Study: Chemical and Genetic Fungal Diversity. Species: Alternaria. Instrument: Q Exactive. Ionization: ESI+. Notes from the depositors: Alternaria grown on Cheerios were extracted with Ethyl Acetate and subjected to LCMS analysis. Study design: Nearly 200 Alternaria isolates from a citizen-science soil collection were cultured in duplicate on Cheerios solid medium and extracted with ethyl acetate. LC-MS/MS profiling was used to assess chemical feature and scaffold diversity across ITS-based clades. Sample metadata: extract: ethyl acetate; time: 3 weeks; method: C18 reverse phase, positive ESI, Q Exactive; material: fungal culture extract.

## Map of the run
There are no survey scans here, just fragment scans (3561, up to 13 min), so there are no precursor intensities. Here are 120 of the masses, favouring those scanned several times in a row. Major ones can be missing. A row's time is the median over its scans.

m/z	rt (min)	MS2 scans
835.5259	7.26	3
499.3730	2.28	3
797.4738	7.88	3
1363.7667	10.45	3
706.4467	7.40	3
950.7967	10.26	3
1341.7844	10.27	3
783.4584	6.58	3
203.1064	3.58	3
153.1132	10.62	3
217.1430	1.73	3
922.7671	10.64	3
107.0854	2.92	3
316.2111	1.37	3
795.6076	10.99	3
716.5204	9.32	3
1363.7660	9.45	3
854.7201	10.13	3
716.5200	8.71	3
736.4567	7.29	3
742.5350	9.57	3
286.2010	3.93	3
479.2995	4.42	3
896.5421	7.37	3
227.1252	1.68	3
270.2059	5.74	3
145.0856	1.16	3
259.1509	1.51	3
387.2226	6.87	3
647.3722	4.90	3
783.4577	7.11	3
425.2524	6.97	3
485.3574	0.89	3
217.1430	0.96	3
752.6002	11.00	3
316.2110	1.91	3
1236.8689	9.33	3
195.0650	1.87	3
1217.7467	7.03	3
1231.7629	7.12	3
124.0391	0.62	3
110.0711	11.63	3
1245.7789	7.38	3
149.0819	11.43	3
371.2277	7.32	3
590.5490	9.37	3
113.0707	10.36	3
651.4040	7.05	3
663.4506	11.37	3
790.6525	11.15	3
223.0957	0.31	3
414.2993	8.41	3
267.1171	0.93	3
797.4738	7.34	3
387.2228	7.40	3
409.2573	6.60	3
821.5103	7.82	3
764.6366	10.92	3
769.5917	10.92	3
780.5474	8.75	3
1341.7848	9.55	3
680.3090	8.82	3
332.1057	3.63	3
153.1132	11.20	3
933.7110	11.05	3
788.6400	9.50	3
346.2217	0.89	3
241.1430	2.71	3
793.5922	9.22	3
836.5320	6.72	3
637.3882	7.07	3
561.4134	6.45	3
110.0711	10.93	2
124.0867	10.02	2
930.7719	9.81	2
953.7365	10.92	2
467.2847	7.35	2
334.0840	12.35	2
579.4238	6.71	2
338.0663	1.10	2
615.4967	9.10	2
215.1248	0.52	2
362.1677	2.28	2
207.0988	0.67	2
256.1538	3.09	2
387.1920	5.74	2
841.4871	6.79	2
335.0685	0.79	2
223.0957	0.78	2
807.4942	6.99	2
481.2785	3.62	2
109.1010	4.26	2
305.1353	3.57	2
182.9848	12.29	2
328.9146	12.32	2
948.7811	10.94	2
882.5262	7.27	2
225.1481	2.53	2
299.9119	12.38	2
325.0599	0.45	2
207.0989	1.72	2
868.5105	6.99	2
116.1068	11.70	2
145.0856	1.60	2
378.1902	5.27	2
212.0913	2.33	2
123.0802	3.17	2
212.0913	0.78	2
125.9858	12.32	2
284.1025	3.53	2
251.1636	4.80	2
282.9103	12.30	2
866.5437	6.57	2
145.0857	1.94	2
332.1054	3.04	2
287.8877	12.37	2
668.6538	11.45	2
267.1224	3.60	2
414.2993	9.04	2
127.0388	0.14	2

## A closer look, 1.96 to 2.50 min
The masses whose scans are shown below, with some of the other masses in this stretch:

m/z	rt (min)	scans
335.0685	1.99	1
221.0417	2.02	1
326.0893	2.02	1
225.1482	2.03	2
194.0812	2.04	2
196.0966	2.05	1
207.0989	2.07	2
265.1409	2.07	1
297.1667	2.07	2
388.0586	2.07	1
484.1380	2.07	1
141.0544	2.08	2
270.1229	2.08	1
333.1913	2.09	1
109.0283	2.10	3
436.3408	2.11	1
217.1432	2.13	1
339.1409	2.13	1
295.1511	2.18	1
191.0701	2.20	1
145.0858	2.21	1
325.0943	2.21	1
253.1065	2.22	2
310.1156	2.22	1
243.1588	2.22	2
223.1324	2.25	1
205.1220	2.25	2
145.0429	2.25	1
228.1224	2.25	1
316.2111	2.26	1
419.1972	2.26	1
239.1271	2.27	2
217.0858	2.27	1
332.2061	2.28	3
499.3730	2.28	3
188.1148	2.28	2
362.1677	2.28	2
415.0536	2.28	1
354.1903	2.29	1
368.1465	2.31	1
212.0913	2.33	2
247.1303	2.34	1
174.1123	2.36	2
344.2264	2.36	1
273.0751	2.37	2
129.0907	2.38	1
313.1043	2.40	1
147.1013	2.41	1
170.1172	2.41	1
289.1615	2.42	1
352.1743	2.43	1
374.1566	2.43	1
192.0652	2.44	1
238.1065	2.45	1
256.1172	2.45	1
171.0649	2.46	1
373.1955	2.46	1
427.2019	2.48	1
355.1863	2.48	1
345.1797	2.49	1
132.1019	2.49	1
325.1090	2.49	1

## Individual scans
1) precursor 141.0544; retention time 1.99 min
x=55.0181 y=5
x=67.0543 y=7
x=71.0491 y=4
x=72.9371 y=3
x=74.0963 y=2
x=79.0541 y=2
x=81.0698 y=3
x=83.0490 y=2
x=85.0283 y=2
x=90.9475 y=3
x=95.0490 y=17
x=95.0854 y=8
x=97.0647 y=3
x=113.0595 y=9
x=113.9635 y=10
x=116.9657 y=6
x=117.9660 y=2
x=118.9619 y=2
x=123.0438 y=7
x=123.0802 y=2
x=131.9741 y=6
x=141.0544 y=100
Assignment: Ion formula probably C7H9O3+.
Fragment ions: 55.0181 = C3H3O+ | 67.0543 = C5H7+ | 71.0491 = C4H7O+ | 79.0541 = C6H7+ | 83.0490 = C5H7O+ | 85.0283 = C4H5O2+ | 95.0490 = C6H7O+ | 97.0647 = C6H9O+ | 113.0595 = C6H9O2+ | 123.0438 = C7H7O2+ | 141.0544 = C7H9O3+ precursor

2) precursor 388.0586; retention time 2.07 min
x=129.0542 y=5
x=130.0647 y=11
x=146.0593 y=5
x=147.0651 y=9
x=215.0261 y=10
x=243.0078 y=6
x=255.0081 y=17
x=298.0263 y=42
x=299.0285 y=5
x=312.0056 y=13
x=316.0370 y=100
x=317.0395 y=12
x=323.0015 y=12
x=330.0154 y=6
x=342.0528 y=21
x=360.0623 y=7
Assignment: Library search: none. Formula candidates: C19H15ClNO6+, score 0.11. Mass differences fit CH2O2 to 342.0528. Low-mass fragments fit 147.0651 C6H11O4+, 130.0647 C9H8N+.

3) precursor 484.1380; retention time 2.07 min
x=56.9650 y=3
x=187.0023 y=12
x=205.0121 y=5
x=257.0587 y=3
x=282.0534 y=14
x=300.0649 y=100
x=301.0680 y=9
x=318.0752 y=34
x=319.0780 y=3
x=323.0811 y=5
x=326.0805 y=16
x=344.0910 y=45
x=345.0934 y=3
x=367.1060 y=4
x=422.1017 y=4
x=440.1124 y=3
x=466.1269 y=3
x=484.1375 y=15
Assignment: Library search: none. Formula candidates: C20H26N3O9S+, score 0.16.

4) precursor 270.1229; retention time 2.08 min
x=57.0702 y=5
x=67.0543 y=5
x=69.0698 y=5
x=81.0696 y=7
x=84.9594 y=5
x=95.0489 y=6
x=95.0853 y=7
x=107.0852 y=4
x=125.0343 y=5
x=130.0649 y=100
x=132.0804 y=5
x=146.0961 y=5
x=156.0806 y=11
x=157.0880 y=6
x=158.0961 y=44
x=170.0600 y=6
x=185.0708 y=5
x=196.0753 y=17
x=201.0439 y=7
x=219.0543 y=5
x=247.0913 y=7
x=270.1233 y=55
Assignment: Likely formula C15H15N3O2 ([M+H]+, ion C15H16N3O2+).
Fragment ions: 57.0702 = C4H9+ | 67.0543 = C5H7+ | 69.0698 = C5H9+ | 81.0696 = C6H9+ | 95.0489 = C6H7O+ | 95.0853 = C7H11+ | 107.0852 = C8H11+ | 125.0343 = C5H5N2O2+ | 130.0649 = C9H8N+ | 132.0804 = C9H10N+ | 146.0961 = C10H12N+ | 156.0806 = C11H10N+ | 158.0961 = C11H12N+ | 170.0600 = C11H8NO+ | 185.0708 = C11H9N2O+ | 196.0753 = C13H10NO+ | 270.1233 = C15H16N3O2+ precursor
Ranked candidates for C15H15N3O2 [M+H]+: CC1c2[nH]c3ccccc3c2CC2C(=O)NCC(=O)N21 (in silico) (8%) | CC1c2[nH]c3ccccc3c2CC2C(=O)N(C)C(=O)N21 (4%) | other (88%)

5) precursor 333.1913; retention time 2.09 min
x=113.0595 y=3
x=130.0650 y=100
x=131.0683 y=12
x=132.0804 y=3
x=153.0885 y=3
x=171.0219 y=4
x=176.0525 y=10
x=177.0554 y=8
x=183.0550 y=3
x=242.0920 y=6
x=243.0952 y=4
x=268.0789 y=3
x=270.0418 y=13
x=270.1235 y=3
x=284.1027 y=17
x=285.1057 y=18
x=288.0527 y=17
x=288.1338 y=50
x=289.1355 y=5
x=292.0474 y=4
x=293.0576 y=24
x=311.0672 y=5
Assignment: Likely formula C17H21N3O3 ([M+NH4]+, ion C17H25N4O3+).
Fragment ions: 130.0650 = C9H8N+ | 288.1338 = C15H18N3O3+

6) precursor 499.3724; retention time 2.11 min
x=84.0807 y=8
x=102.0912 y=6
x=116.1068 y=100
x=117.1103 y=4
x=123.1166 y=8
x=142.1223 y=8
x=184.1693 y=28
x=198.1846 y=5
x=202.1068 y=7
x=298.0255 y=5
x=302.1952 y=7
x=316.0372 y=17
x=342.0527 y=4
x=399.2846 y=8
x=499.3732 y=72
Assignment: Likely formula C27H50N2O6 ([M+H]+, ion C27H51N2O6+).
Fragment ions: 84.0807 = C5H10N+ | 102.0912 = C5H12NO+ | 116.1068 = C6H14NO+ | 123.1166 = C9H15+ | 142.1223 = C8H16NO+ | 184.1693 = C11H22NO+ | 198.1846 = C12H24NO+ | 202.1068 = C9H16NO4+ | 302.1952 = C15H28NO5+ | 399.2846 = C21H39N2O5+ | 499.3732 = C27H51N2O6+ precursor

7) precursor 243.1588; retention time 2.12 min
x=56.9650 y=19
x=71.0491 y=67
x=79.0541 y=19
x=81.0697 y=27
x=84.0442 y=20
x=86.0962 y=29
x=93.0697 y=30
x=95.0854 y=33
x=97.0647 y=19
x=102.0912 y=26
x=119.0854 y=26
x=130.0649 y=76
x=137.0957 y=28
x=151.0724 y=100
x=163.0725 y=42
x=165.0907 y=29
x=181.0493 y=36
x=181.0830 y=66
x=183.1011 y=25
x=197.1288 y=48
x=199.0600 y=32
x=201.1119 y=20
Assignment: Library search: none. Formula: undetermined. Mass differences fit C3H6 to 201.1119. Low-mass fragments fit 137.0957 C9H13O+, 130.0649 C9H8N+, 97.0647 C6H9O+, 95.0854 C7H11+, 93.0697 C7H9+, 86.0962 C5H12N+, 81.0697 C6H9+, 79.0541 C6H7+, 71.0491 C4H7O+. Often a marker: 130.0649 (indole methylene), 86.0962 (leucine or isoleucine immonium); isomers are possible.

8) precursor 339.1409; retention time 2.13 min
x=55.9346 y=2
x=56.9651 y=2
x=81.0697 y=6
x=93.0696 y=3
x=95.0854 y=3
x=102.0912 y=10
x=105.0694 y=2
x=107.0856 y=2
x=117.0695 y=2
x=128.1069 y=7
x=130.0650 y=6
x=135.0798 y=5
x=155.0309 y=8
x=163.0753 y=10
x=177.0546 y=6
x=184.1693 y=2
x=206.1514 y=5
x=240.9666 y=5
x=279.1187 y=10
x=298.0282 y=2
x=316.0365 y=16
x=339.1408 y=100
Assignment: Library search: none. Formula: undetermined. Low-mass fragments fit 135.0798 C9H11O+, 130.0650 C9H8N+, 128.1069 C7H14NO+, 117.0695 C9H9+, 107.0856 C8H11+, 105.0694 C8H9+, 102.0912 C5H12NO+, 95.0854 C7H11+, 93.0696 C7H9+, 81.0697 C6H9+. Often a marker: 130.0650 (indole methylene); isomers are possible.

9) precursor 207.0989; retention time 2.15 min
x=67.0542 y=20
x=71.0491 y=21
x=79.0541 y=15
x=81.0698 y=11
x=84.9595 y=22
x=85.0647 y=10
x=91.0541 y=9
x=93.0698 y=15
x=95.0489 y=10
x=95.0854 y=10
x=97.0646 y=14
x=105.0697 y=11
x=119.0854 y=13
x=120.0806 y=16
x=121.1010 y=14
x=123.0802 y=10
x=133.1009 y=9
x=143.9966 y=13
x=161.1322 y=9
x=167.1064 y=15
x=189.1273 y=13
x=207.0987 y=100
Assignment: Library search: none. Formula: undetermined. Low-mass fragments fit 123.0802 C8H11O+, 97.0646 C6H9O+, 95.0854 C7H11+, 95.0489 C6H7O+, 93.0698 C7H9+, 85.0647 C5H9O+, 81.0698 C6H9+, 79.0541 C6H7+, 71.0491 C4H7O+, 67.0542 C5H7+.

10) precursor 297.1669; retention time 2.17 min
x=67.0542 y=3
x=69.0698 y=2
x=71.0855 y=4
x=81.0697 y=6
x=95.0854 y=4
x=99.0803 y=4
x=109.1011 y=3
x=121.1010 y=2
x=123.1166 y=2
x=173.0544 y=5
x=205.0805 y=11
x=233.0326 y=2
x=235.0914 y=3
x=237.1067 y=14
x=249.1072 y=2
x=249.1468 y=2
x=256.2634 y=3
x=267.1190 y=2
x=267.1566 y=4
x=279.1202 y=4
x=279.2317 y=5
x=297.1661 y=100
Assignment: Ion formula probably C14H26NaO5+. Another ion of the same compound would help confirm this.

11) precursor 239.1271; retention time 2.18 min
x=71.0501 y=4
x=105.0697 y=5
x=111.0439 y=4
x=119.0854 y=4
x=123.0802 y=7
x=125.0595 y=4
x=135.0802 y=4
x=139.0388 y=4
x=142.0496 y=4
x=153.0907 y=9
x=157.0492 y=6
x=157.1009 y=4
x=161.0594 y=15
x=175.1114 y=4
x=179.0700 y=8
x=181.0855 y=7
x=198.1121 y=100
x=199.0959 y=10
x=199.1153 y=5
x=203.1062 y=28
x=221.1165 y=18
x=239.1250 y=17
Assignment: Likely formula C13H18O4 ([M+H]+, ion C13H19O4+). Much of the strong signal is not assigned to this ion.

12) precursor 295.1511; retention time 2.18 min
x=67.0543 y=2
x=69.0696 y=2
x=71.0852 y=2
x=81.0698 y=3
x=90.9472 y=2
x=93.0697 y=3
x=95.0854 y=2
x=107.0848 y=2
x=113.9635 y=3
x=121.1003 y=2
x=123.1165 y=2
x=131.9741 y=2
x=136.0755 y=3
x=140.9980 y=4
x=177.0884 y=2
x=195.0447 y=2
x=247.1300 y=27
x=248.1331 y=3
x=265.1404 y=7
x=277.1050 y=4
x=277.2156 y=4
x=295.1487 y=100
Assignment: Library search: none. Formula: undetermined. Mass differences fit CH2O to 265.1404. Low-mass fragments fit 136.0755 C8H10NO+, 123.1165 C9H15+, 107.0848 C8H11+, 95.0854 C7H11+, 93.0697 C7H9+, 81.0698 C6H9+, 71.0852 C5H11+, 69.0696 C5H9+, 67.0543 C5H7+.

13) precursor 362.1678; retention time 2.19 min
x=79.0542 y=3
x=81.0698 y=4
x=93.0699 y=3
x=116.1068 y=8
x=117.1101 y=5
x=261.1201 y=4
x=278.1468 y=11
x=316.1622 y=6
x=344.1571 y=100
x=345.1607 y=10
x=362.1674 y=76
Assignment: Likely formula C16H25N3O5 ([M+Na]+, ion C16H25N3NaO5+). Likely class: Carboxylic acids and derivatives.
Fragment ions: 116.1068 = C6H14NO+ | 261.1201 = C12H18N2NaO3+ | 278.1468 = C12H21N3NaO3+ | 316.1622 = C15H23N3NaO3+ | 344.1571 = C16H23N3NaO4+ | 362.1674 = C16H25N3NaO5+ precursor

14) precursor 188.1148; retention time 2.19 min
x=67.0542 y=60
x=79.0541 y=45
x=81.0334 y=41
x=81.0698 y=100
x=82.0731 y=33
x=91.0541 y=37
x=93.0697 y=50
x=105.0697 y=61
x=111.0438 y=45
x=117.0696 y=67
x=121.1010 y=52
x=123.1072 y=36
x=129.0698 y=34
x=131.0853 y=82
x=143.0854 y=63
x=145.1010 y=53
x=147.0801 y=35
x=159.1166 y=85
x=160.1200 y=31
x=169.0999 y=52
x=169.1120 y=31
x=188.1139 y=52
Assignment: Ion formula probably C13H15O+. The selected precursor is its M+1 isotope peak.

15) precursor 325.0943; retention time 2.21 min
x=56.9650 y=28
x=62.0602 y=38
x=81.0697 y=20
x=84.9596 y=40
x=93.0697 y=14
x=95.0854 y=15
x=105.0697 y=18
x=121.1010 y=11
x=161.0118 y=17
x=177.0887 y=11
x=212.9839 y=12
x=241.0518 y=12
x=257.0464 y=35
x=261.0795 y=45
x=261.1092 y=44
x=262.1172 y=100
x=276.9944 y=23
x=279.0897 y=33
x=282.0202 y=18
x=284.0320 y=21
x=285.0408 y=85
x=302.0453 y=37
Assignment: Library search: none. Formula: undetermined. Mass differences fit CH2O2 to 279.0897, CH2O2 + H2O to 261.0795. Low-mass fragments fit 105.0697 C8H9+, 95.0854 C7H11+, 93.0697 C7H9+, 81.0697 C6H9+, 62.0602 C2H8NO+.

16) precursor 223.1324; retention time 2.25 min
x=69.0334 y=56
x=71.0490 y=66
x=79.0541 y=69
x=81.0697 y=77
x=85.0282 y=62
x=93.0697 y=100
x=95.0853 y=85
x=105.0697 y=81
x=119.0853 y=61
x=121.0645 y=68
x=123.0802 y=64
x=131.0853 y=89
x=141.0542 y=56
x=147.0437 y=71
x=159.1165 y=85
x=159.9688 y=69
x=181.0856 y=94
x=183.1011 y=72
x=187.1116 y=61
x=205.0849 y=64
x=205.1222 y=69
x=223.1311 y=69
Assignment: Likely formula C13H18O3 ([M+H]+, ion C13H19O3+).
Fragment ions: 69.0334 = C4H5O+ | 71.0490 = C4H7O+ | 79.0541 = C6H7+ | 81.0697 = C6H9+ | 85.0282 = C4H5O2+ | 93.0697 = C7H9+ | 95.0853 = C7H11+ | 105.0697 = C8H9+ | 119.0853 = C9H11+ | 121.0645 = C8H9O+ | 123.0802 = C8H11O+ | 131.0853 = C10H11+ | 141.0542 = C7H9O3+ | 159.1165 = C12H15+ | 181.0856 = C10H13O3+ | 183.1011 = C10H15O3+ | 187.1116 = C13H15O+ | 205.1222 = C13H17O2+ | 223.1311 = C13H19O3+ precursor

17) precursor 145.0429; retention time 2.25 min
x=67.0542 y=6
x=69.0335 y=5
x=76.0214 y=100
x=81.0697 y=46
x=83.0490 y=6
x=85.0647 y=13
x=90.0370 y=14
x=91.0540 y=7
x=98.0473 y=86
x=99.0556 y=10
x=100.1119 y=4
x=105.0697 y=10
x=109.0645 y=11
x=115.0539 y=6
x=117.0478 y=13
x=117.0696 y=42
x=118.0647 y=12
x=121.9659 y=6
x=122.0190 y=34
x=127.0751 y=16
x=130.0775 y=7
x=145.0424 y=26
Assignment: Likely formula C5H8N2OS ([M+H]+, ion C5H9N2OS+).
Fragment ions: 67.0542 = C5H7+ | 69.0335 = C4H5O+ | 76.0214 = C2H6NS+ | 83.0490 = C5H7O+ | 85.0647 = C5H9O+ | 90.0370 = C3H8NS+ | 99.0556 = C4H7N2O+ | 117.0478 = C4H9N2S+ | 145.0424 = C5H9N2OS+ precursor
Ranked candidates for C5H8N2OS [M+H]+: 1-methylsulfanyl-4,6-dihydropyrimidin-5-one, CSN1C=NCC(=O)C1 (15%) | other (85%)

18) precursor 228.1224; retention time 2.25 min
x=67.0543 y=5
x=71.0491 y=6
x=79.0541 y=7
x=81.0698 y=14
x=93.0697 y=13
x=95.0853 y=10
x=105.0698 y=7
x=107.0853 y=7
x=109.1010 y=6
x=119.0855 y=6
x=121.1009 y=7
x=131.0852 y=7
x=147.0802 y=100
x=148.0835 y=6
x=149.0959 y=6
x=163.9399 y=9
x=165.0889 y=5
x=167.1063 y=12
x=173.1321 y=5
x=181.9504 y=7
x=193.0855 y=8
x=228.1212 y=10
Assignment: Likely formula C11H14O4 ([M+NH4]+, ion C11H18NO4+).
Fragment ions: 67.0543 = C5H7+ | 71.0491 = C4H7O+ | 79.0541 = C6H7+ | 81.0698 = C6H9+ | 93.0697 = C7H9+ | 95.0853 = C7H11+ | 105.0698 = C8H9+ | 107.0853 = C8H11+ | 109.1010 = C8H13+ | 119.0855 = C9H11+ | 131.0852 = C10H11+ | 147.0802 = C10H11O+ | 149.0959 = C10H13O+ | 167.1063 = C10H15O2+ | 193.0855 = C11H13O3+ | 228.1212 = C11H18NO4+ precursor

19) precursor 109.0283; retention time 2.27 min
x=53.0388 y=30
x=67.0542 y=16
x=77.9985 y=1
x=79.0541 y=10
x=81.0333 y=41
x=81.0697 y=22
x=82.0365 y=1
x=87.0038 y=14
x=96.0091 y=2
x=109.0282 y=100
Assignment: [M+H-H2O]+ of C6H6O3; a weak lead is 5-Hydroxymethyl-2-furancarboxaldehyde, O=Cc1ccc(CO)o1 or something close to it.
Fragment ions: 53.0388 = C4H5+ | 81.0333 = C5H5O+ | 109.0282 = C6H5O2+ precursor
Ranked candidates: 5-Hydroxymethyl-2-furancarboxaldehyde, O=Cc1ccc(CO)o1 as [M+H-H2O]+ (27%) | 1,4-benzoquinone, O=C1C=CC(=O)C=C1 as [M+H]+ (4%) | other (69%)

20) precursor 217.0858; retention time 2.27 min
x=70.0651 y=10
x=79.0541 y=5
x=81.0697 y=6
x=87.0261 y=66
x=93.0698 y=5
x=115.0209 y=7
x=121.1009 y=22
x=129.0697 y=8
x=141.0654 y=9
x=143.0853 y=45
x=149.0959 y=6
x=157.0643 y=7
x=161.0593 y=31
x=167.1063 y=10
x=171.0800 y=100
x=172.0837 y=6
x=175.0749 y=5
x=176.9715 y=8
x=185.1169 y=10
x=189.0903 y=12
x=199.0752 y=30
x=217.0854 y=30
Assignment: Ion formula C13H13O3+; adduct and structure open.
Fragment ions: 79.0541 = C6H7+ | 81.0697 = C6H9+ | 93.0698 = C7H9+ | 129.0697 = C10H9+ | 143.0853 = C11H11+ | 157.0643 = C11H9O+ | 161.0593 = C10H9O2+ | 171.0800 = C12H11O+ | 175.0749 = C11H11O2+ | 189.0903 = C12H13O2+ | 199.0752 = C13H11O2+ | 217.0854 = C13H13O3+ precursor

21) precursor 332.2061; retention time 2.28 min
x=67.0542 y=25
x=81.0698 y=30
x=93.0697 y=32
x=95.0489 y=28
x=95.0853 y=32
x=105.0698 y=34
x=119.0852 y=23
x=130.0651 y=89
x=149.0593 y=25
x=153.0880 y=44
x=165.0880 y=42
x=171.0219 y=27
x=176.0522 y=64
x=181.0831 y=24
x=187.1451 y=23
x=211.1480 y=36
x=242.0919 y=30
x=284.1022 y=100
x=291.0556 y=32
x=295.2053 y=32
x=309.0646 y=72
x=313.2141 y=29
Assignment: Ion formula probably C16H30NO6+. This scan alone may not settle the call.

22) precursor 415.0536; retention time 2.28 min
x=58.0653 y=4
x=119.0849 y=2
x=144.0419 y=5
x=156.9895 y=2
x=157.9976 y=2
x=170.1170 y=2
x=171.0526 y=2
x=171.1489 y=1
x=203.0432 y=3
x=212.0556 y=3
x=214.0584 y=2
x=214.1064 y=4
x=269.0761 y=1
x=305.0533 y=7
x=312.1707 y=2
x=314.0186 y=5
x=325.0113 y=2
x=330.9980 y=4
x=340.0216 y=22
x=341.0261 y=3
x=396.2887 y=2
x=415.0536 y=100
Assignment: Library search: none. Formula: undetermined. Mass differences fit C2H5NO2 to 340.0216. Low-mass fragments fit 171.1489 C9H19N2O+, 170.1170 C9H16NO2+, 119.0849 C9H11+, 58.0653 C3H8N+.

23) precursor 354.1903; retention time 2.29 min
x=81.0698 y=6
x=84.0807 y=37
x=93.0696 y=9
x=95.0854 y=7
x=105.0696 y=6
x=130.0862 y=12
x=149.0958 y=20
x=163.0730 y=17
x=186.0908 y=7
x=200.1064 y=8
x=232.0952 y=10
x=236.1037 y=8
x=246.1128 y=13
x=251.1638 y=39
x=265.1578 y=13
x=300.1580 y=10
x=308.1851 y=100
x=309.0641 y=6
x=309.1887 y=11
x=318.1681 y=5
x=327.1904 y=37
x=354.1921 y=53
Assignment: Ion formula probably C18H28NO6+.
Fragment ions: 81.0698 = C6H9+ | 84.0807 = C5H10N+ | 93.0696 = C7H9+ | 95.0854 = C7H11+ | 105.0696 = C8H9+ | 130.0862 = C6H12NO2+ | 149.0958 = C10H13O+ | 186.0908 = C12H12NO+ | 251.1638 = C15H23O3+ | 300.1580 = C18H22NO3+ | 308.1851 = C17H26NO4+ | 354.1921 = C18H28NO6+ precursor

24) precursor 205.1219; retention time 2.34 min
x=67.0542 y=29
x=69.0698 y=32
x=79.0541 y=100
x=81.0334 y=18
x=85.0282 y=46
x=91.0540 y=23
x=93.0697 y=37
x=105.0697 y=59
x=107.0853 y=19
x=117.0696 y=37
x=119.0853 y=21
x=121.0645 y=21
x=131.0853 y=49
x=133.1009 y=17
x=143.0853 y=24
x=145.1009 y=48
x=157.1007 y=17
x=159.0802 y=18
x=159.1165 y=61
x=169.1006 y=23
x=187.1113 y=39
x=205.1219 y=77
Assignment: Ion formula C13H17O2+; adduct and structure open.
Fragment ions: 67.0542 = C5H7+ | 69.0698 = C5H9+ | 79.0541 = C6H7+ | 81.0334 = C5H5O+ | 85.0282 = C4H5O2+ | 91.0540 = C7H7+ | 93.0697 = C7H9+ | 105.0697 = C8H9+ | 107.0853 = C8H11+ | 117.0696 = C9H9+ | 119.0853 = C9H11+ | 121.0645 = C8H9O+ | 131.0853 = C10H11+ | 133.1009 = C10H13+ | 143.0853 = C11H11+ | 145.1009 = C11H13+ | 157.1007 = C12H13+ | 159.0802 = C11H11O+ | 159.1165 = C12H15+ | 169.1006 = C13H13+ | 187.1113 = C13H15O+ | 205.1219 = C13H17O2+ precursor

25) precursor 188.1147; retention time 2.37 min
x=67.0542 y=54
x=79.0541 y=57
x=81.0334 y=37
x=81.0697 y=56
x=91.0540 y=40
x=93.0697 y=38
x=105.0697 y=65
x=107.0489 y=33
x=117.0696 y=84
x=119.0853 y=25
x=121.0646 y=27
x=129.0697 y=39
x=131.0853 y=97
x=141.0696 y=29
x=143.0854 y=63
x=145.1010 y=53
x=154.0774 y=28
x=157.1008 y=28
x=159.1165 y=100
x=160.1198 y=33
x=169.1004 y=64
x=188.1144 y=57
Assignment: Ion formula C13H15O+; adduct and structure open. The selected precursor is its M+1 isotope peak.

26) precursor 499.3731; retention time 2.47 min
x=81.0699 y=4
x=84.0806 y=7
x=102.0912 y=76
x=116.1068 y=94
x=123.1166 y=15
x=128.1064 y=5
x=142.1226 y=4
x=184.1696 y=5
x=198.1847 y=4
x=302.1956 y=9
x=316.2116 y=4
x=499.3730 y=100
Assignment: Likely formula C27H50N2O6 ([M+H]+, ion C27H51N2O6+).
Fragment ions: 81.0699 = C6H9+ | 84.0806 = C5H10N+ | 102.0912 = C5H12NO+ | 116.1068 = C6H14NO+ | 123.1166 = C9H15+ | 128.1064 = C7H14NO+ | 142.1226 = C8H16NO+ | 184.1696 = C11H22NO+ | 198.1847 = C12H24NO+ | 302.1956 = C15H28NO5+ | 316.2116 = C16H30NO5+ | 499.3730 = C27H51N2O6+ precursor

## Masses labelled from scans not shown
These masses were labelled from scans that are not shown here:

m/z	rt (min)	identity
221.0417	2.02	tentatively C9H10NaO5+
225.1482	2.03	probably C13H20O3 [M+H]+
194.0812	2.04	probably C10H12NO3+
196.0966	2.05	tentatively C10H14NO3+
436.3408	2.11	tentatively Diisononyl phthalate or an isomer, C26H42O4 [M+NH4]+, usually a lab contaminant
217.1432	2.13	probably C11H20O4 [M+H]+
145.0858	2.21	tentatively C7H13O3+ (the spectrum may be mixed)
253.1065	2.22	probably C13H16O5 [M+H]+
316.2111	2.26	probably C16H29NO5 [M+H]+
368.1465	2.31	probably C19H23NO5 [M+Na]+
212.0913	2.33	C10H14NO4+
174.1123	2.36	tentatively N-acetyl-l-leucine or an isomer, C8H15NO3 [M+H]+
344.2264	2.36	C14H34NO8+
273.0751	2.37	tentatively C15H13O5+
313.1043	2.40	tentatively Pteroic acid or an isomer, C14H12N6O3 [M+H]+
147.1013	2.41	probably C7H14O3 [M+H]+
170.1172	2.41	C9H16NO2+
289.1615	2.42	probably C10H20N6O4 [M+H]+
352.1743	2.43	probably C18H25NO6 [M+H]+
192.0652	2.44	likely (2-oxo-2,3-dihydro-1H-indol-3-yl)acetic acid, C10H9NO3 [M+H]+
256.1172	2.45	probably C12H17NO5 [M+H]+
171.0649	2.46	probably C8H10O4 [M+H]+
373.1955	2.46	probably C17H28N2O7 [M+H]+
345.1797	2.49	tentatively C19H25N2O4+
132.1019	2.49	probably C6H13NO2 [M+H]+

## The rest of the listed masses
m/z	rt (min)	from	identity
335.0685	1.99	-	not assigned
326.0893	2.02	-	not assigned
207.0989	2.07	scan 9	not assigned
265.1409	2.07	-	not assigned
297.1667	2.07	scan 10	tentatively C14H26NaO5+
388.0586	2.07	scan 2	not assigned
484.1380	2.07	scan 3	not assigned
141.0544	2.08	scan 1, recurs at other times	tentatively C7H9O3+ (perhaps background, or a peak's tail)
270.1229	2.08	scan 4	probably C15H15N3O2 [M+H]+
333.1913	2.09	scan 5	probably C17H21N3O3 [M+NH4]+
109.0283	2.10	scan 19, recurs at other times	tentatively 5-Hydroxymethyl-2-furancarboxaldehyde or an isomer, C6H6O3 [M+H-H2O]+ (perhaps background, or a peak's tail)
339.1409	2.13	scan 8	not assigned
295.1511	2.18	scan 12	not assigned
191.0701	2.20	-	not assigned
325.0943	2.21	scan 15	not assigned
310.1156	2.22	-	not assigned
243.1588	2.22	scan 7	not assigned
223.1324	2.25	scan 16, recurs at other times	probably C13H18O3 [M+H]+ (perhaps background, or a peak's tail)
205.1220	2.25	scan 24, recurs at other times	C13H17O2+ (perhaps background, or a peak's tail)
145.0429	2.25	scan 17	probably C5H8N2OS [M+H]+
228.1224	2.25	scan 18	probably C11H14O4 [M+NH4]+
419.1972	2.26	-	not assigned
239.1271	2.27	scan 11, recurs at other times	probably C13H18O4 [M+H]+ (the spectrum may be mixed) (perhaps background, or a peak's tail)
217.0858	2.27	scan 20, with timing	probably [M+H-2H2O]+ of the molecule that gives 253.1065 (C13H16O5)
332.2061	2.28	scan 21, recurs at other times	tentatively C16H30NO6+ (perhaps background, or a peak's tail)
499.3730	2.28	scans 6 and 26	probably C27H50N2O6 [M+H]+
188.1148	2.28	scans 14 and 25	perhaps an isotope peak of C13H15O+
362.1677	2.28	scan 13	probably C16H25N3O5 [M+Na]+
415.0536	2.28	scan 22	not assigned
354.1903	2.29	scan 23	tentatively C18H28NO6+
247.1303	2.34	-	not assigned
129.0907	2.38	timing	probably [M+H-H2O]+ of the molecule that gives 147.1013 (C7H14O3)
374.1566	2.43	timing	probably [M+Na]+ of the molecule that gives 352.1743 (C18H25NO6)
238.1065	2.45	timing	probably [M+H-H2O]+ of the molecule that gives 256.1172 (C12H17NO5)
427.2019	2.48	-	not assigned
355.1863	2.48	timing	probably [M+H-H2O]+ of the molecule that gives 373.1955 (C17H28N2O7)
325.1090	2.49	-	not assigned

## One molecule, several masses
- At 2.22 min, 2 masses probably come from one molecule, C13H16O5: 253.1065 [M+H]+ and 217.0858 [M+H-2H2O]+.
- At 2.41 min, 2 masses probably come from one molecule, C7H14O3: 147.1013 [M+H]+ and 129.0907 [M+H-H2O]+.
- At 2.43 min, 2 masses probably come from one molecule, C18H25NO6: 352.1743 [M+H]+ and 374.1566 [M+Na]+.
- At 2.45 min, 2 masses probably come from one molecule, C12H17NO5: 256.1172 [M+H]+ and 238.1065 [M+H-H2O]+.
- At 2.46 min, 2 masses probably come from one molecule, C17H28N2O7: 373.1955 [M+H]+ and 355.1863 [M+H-H2O]+.